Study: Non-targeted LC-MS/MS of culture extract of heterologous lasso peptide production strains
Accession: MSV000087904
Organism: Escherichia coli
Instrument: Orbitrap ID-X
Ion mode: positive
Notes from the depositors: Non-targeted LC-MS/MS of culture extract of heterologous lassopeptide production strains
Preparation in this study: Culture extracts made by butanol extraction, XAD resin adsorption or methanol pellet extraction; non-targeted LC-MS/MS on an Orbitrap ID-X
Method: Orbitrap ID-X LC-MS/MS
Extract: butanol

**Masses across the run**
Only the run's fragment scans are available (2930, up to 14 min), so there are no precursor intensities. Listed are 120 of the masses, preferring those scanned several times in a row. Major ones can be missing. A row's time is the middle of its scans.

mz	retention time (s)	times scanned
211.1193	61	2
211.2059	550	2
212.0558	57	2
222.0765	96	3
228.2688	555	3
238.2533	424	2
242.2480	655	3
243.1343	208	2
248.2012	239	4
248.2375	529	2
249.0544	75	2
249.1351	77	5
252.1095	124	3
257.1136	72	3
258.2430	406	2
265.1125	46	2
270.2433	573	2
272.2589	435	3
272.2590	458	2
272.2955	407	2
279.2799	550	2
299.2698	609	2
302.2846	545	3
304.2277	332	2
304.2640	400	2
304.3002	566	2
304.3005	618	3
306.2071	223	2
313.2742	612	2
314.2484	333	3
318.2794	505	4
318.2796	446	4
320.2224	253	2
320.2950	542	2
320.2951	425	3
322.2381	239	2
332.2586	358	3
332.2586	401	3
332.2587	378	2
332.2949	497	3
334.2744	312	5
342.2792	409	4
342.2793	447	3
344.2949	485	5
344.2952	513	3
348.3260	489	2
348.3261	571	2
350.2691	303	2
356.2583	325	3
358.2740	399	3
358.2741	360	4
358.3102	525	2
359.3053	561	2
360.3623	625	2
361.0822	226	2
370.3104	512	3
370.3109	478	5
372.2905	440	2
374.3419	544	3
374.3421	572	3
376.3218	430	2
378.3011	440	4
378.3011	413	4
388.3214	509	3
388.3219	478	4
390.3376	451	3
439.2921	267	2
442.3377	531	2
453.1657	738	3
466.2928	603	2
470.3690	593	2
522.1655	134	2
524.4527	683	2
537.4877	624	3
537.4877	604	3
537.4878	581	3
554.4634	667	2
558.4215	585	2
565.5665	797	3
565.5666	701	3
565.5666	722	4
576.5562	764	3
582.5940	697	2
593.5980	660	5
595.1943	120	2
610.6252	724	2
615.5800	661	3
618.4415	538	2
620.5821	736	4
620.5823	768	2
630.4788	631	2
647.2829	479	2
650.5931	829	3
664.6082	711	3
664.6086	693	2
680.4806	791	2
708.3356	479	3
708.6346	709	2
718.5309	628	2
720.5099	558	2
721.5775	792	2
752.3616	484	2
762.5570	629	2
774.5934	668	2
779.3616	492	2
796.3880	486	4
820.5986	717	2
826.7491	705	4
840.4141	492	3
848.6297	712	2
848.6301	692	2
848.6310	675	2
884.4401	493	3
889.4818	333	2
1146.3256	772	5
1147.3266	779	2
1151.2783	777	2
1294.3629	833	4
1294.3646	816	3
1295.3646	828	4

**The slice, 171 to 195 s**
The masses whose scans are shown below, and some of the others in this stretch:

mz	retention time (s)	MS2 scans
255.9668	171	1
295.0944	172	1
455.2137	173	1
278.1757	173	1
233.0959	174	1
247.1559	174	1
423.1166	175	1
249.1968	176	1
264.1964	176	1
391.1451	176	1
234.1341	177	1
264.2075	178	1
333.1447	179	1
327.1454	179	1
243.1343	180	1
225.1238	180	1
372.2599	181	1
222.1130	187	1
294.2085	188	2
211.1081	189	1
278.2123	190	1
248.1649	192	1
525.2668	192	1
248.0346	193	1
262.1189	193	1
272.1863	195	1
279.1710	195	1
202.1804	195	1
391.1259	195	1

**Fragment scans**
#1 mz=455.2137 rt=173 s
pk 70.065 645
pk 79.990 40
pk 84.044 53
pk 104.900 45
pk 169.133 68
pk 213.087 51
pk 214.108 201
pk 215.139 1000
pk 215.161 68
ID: Ion formula C20H31N4O8+; adduct and structure open. Estimated probability 0.96.
Peak assignments:
  70.065: C4H8N+
  84.044: C4H6NO+
  169.133: C9H17N2O+
  213.087: C9H13N2O4+
  215.139: C10H19N2O3+

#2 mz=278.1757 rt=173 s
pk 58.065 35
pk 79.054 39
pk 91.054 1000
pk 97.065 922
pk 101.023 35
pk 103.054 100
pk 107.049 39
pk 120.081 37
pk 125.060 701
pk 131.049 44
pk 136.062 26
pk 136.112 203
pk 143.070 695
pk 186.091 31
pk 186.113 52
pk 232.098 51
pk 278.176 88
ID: Ion formula C16H24NO3+; adduct and structure open. Estimated probability 0.99. Class: Benzene and substituted derivatives.
Peak assignments:
  91.054: C7H7+
  97.065: C6H9O+
  103.054: C8H7+
  125.060: C7H9O2+
  131.049: C9H7O+
  136.112: C9H14N+
  143.070: C7H11O3+
  186.113: C9H16NO3+ (C7H8 lost)
  278.176: C16H24NO3+ (precursor)
Structure candidates for C16H24NO3 [M]+, most likely first:
  C[N+](C)(CCCC(=O)CCC(=O)O)Cc1ccccc1 (in silico), p=0.14
  none of these, p=0.86

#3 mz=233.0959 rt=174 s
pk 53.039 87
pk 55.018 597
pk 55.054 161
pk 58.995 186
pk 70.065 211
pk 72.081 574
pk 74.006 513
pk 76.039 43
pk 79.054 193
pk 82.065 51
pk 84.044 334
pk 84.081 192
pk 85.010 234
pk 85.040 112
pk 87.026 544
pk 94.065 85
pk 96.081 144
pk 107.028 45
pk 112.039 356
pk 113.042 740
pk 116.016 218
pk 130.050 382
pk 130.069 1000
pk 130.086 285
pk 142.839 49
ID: C9H17N2O3S+; most likely C9H16N2O3S as [M+H]+. No structure assigned. Estimated probability 0.92. Class: Carboxylic acids and derivatives.
Peak assignments:
  53.039: C4H5+
  55.018: C3H3O+
  55.054: C4H7+
  58.995: C2H3S+
  70.065: C4H8N+
  72.081: C4H10N+
  74.006: C2H4NS+
  76.039: C2H6NO2+
  79.054: C6H7+
  82.065: C5H8N+
  84.044: C4H6NO+
  84.081: C5H10N+
  85.010: C4H5S+
  85.040: C3H5N2O+
  87.026: C4H7S+
  94.065: C6H8N+
  96.081: C6H10N+
  107.028: C2H7N2OS+
  112.039: C5H6NO2+
  113.042: C6H9S+
  116.016: C4H6NOS+
  130.050: C5H8NO3+
  130.069: C6H12NS+
  130.086: C6H12NO2+
Structure candidates for C9H16N2O3S [M+H]+, most likely first:
  CCCC1NC(C(=O)NCC(=O)O)CS1 (in silico), p=0.11
  CC(C)C1NC(C(=O)NCC(=O)O)CS1 (in silico), p=0.04
  none of these, p=0.85

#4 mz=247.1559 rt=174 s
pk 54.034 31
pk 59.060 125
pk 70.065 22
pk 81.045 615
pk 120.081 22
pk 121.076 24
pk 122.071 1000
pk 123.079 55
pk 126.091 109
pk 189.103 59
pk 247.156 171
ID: Tentative formulas, best first: C13H19N4O+ 0.76. If right, neutral C13H18N4O, [M+H]+. If C13H19N4O+: fragments: 189.103 C11H13N2O+, 126.091 C7H12NO+, 122.071 C6H8N3+, 81.045 C4H5N2+, 59.060 C2H7N2+.

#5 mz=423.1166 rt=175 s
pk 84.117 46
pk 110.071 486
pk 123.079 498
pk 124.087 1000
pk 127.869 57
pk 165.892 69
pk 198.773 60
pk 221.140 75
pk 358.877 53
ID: By mass alone: 124.087 C6H10N3+, 110.071 C5H8N3+.

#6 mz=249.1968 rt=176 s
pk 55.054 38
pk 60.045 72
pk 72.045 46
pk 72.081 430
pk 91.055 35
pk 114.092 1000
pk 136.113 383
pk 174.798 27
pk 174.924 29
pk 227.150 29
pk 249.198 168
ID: Ion formula probably C15H25N2O+. Estimated probability 0.69.
Peak assignments:
  60.045: C2H6NO+
  72.045: C3H6NO+
  72.081: C4H10N+
  114.092: C6H12NO+
  249.198: C15H25N2O+ (precursor)
Structure candidates for C15H25N2O [M]+, most likely first:
  CC(=O)NCCCC[N+](C)(C)Cc1ccccc1 (in silico), p=0.12
  none of these, p=0.88

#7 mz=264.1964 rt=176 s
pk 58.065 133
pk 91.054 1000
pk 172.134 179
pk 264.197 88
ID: Ion formula C16H26NO2+; adduct and structure open. Estimated probability 1.00.
Peak assignments:
  58.065: C3H8N+
  91.054: C7H7+
  172.134: C9H18NO2+ (C7H8 lost)
  264.197: C16H26NO2+ (precursor)

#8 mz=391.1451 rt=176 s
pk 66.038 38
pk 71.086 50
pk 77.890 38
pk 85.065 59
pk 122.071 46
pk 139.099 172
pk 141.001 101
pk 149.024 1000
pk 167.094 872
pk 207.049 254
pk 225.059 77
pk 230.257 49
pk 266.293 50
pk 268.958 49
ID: By mass alone: 85.065 C5H9O+, 71.086 C5H11+.

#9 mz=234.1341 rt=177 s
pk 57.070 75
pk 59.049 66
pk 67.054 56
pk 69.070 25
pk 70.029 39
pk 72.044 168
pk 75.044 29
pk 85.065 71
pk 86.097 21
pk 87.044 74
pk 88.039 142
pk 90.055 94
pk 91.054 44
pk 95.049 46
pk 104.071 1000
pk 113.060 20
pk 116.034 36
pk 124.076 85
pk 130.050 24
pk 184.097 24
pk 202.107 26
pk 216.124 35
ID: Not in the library, but it fragments like pantothenic acid (CC(C)(CO)C(O)C(=O)NCCC(=O)O) offset by +14.0157 = +CH2. (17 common, 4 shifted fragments) Ion C10H20NO5+, neutral C10H19NO5. Suggests one more CH2 (methylated form or homolog). The formula is firmer than the structure.
Peak assignments:
  57.070: C4H9+
  59.049: C3H7O+
  67.054: C5H7+
  69.070: C5H9+
  70.029: C3H4NO+
  72.044: C3H6NO+
  75.044: C3H7O2+
  85.065: C5H9O+
  86.097: C5H12N+
  87.044: C4H7O2+
  88.039: C3H6NO2+
  90.055: C3H8NO2+
  95.049: C6H7O+
  104.071: C4H10NO2+
  113.060: C6H9O2+
  116.034: C4H6NO3+
  124.076: C7H10NO+
  130.050: C5H8NO3+
  184.097: C9H14NO3+
  202.107: C9H16NO4+ (CH4O lost)

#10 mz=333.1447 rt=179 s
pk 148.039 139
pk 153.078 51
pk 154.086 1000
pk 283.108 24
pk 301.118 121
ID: C17H21N2O5+; most likely C17H20N2O5 as [M+H]+. No structure assigned. Estimated probability 0.86.
Peak assignments:
  148.039: C8H6NO2+
  154.086: C8H12NO2+
  301.118: C16H17N2O4+ (CH4O lost)

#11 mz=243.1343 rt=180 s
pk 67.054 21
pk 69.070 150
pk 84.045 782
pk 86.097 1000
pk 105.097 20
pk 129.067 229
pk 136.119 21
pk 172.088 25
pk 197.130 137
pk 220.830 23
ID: C11H19N2O4+; most likely C11H18N2O4 as [M+H]+. No structure assigned. Estimated probability 0.81. Class: Carboxylic acids and derivatives.
Peak assignments:
  69.070: C5H9+
  84.045: C4H6NO+
  86.097: C5H12N+
  129.067: C5H9N2O2+
Structure candidates for C11H18N2O4 [M+H]+, most likely first:
  3-(5-butan-2-yl-3,6-dioxopiperazin-2-yl)propanoic acid, CCC(C)C1NC(=O)C(CCC(=O)O)NC1=O, p=0.07
  PyroglutamylIsoleucine, CCC(C)C(NC(=O)C1CCC(=O)N1)C(=O)O, p=0.06
  Pyroglutamylleucine, CC(C)CC(NC(=O)C1CCC(=O)N1)C(=O)O, p=0.05
  none of these, p=0.82

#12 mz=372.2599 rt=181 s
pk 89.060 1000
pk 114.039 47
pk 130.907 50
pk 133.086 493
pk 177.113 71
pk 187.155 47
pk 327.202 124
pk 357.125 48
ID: C16H38NO8+; most likely C16H34O8 as [M+NH4]+. No structure assigned. Estimated probability 0.97. Class: Organooxygen compounds.
Peak assignments:
  89.060: C4H9O2+
  133.086: C6H13O3+
  177.113: C8H17O4+

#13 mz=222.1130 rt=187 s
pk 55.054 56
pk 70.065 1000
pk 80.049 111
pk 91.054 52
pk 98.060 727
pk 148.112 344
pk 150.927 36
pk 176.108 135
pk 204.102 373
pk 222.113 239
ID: C12H16NO3+; most likely C12H15NO3 as [M+H]+. No structure assigned. Estimated probability 0.91.
Peak assignments:
  55.054: C4H7+
  70.065: C4H8N+
  80.049: C5H6N+
  91.054: C7H7+
  98.060: C5H8NO+
  148.112: C10H14N+ (C2H2O3 lost)
  176.108: C11H14NO+ (CH2O2 lost)
  204.102: C12H14NO2+ (H2O lost)
  222.113: C12H16NO3+ (precursor)
Structure candidates for C12H15NO3 [M+H]+, most likely first:
  O=C(O)C=C1C=CC2CC1(O)C1CCCN21, p=0.32
  O=C1C=C2CC(O)C3CC2(O1)C1CCCN31, p=0.09
  Isobubbialine, O=C1C=C2CC3C(O)CC2(O1)C1CCCN31, p=0.05
  none of these, p=0.54

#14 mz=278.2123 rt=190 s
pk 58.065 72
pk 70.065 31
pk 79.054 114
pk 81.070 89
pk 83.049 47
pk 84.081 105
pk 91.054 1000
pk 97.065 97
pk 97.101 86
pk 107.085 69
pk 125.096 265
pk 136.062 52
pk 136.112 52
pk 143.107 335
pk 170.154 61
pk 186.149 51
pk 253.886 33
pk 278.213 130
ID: Ion formula probably C17H28NO2+. Estimated probability 0.81.
Peak assignments:
  58.065: C3H8N+
  79.054: C6H7+
  81.070: C6H9+
  83.049: C5H7O+
  84.081: C5H10N+
  91.054: C7H7+
  97.065: C6H9O+
  97.101: C7H13+
  107.085: C8H11+
  125.096: C8H13O+
  136.112: C9H14N+
  143.107: C8H15O2+
  170.154: C10H20NO+
  186.149: C10H20NO2+ (C7H8 lost)
  278.213: C17H28NO2+ (precursor)

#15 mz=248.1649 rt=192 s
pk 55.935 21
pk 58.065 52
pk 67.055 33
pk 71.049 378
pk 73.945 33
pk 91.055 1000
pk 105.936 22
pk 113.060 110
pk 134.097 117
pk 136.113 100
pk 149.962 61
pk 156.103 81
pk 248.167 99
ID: Ion formula C15H22NO2+; adduct and structure open. Estimated probability 0.99.
Peak assignments:
  58.065: C3H8N+
  71.049: C4H7O+
  91.055: C7H7+
  113.060: C6H9O2+
  248.167: C15H22NO2+ (precursor)

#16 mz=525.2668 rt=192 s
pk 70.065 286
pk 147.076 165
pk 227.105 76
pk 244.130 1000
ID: Ion formula C23H37N6O8+; adduct and structure open. Estimated probability 0.94. Class: Polypeptides.
Peak assignments:
  70.065: C4H8N+
  147.076: C5H11N2O3+
  244.130: C10H18N3O4+

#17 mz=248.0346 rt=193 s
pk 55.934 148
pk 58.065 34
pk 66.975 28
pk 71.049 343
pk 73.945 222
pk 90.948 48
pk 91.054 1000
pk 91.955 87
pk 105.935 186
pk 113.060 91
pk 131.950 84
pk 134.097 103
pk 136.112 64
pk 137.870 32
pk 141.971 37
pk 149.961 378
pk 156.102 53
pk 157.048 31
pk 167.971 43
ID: Reads as inorganic or metal-containing ion. A better scan would help confirm this. Estimated probability 0.78.

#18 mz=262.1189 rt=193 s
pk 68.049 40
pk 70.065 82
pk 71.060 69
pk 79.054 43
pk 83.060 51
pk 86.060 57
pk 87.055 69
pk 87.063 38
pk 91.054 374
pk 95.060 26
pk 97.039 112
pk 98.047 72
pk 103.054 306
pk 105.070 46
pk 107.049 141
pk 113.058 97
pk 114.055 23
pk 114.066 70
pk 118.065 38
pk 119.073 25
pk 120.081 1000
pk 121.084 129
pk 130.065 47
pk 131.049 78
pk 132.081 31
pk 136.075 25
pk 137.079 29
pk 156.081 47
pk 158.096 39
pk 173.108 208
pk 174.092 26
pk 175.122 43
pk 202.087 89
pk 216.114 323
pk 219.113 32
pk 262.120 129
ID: C13H16N3O3+; most likely C13H15N3O3 as [M+H]+. No structure assigned. Estimated probability 0.85. Class: Carboxylic acids and derivatives.
Peak assignments:
  68.049: C4H6N+
  70.065: C4H8N+
  71.060: C3H7N2+
  79.054: C6H7+
  83.060: C4H7N2+
  86.060: C4H8NO+
  87.055: C3H7N2O+
  91.054: C7H7+
  97.039: C4H5N2O+
  103.054: C8H7+
  105.070: C8H9+
  107.049: C7H7O+
  114.066: C4H8N3O+
  120.081: C8H10N+
  130.065: C9H8N+
  131.049: C9H7O+
  156.081: C11H10N+
  173.108: C11H13N2+ (C2H3NO3 lost)
  175.122: C11H15N2+ (C2HNO3 lost)
  202.087: C12H12NO2+ (CH4N2O lost)
  216.114: C12H14N3O+ (CH2O2 lost)
  262.120: C13H16N3O3+ (precursor)

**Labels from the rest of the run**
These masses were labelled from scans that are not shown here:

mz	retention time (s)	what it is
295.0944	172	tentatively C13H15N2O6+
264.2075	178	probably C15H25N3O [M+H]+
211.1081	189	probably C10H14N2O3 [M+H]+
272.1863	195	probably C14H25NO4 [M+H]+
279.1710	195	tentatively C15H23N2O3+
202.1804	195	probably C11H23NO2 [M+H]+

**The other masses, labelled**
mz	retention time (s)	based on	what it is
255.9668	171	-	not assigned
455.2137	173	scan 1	C20H31N4O8+
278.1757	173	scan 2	C16H24NO3+
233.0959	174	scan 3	probably C9H16N2O3S [M+H]+
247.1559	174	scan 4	not assigned
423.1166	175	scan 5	not assigned
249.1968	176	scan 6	tentatively C15H25N2O+
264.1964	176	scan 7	C16H26NO2+
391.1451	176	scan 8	not assigned
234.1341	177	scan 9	C10H20NO5+
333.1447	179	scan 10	probably C17H20N2O5 [M+H]+
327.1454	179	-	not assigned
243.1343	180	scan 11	probably C11H18N2O4 [M+H]+
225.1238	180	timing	probably [M+H-H2O]+ of the molecule that gives 243.1343 (C11H18N2O4)
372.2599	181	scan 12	probably C16H34O8 [M+NH4]+
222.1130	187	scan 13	probably C12H15NO3 [M+H]+
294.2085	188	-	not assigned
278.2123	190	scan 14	tentatively C17H28NO2+
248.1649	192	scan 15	C15H22NO2+
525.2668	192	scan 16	C23H37N6O8+
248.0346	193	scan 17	probably an inorganic or metal-containing ion
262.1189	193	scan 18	probably C13H15N3O3 [M+H]+
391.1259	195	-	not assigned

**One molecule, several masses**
- At 180 s, 2 masses probably come from one molecule, C11H18N2O4: 243.1343 [M+H]+ and 225.1238 [M+H-H2O]+.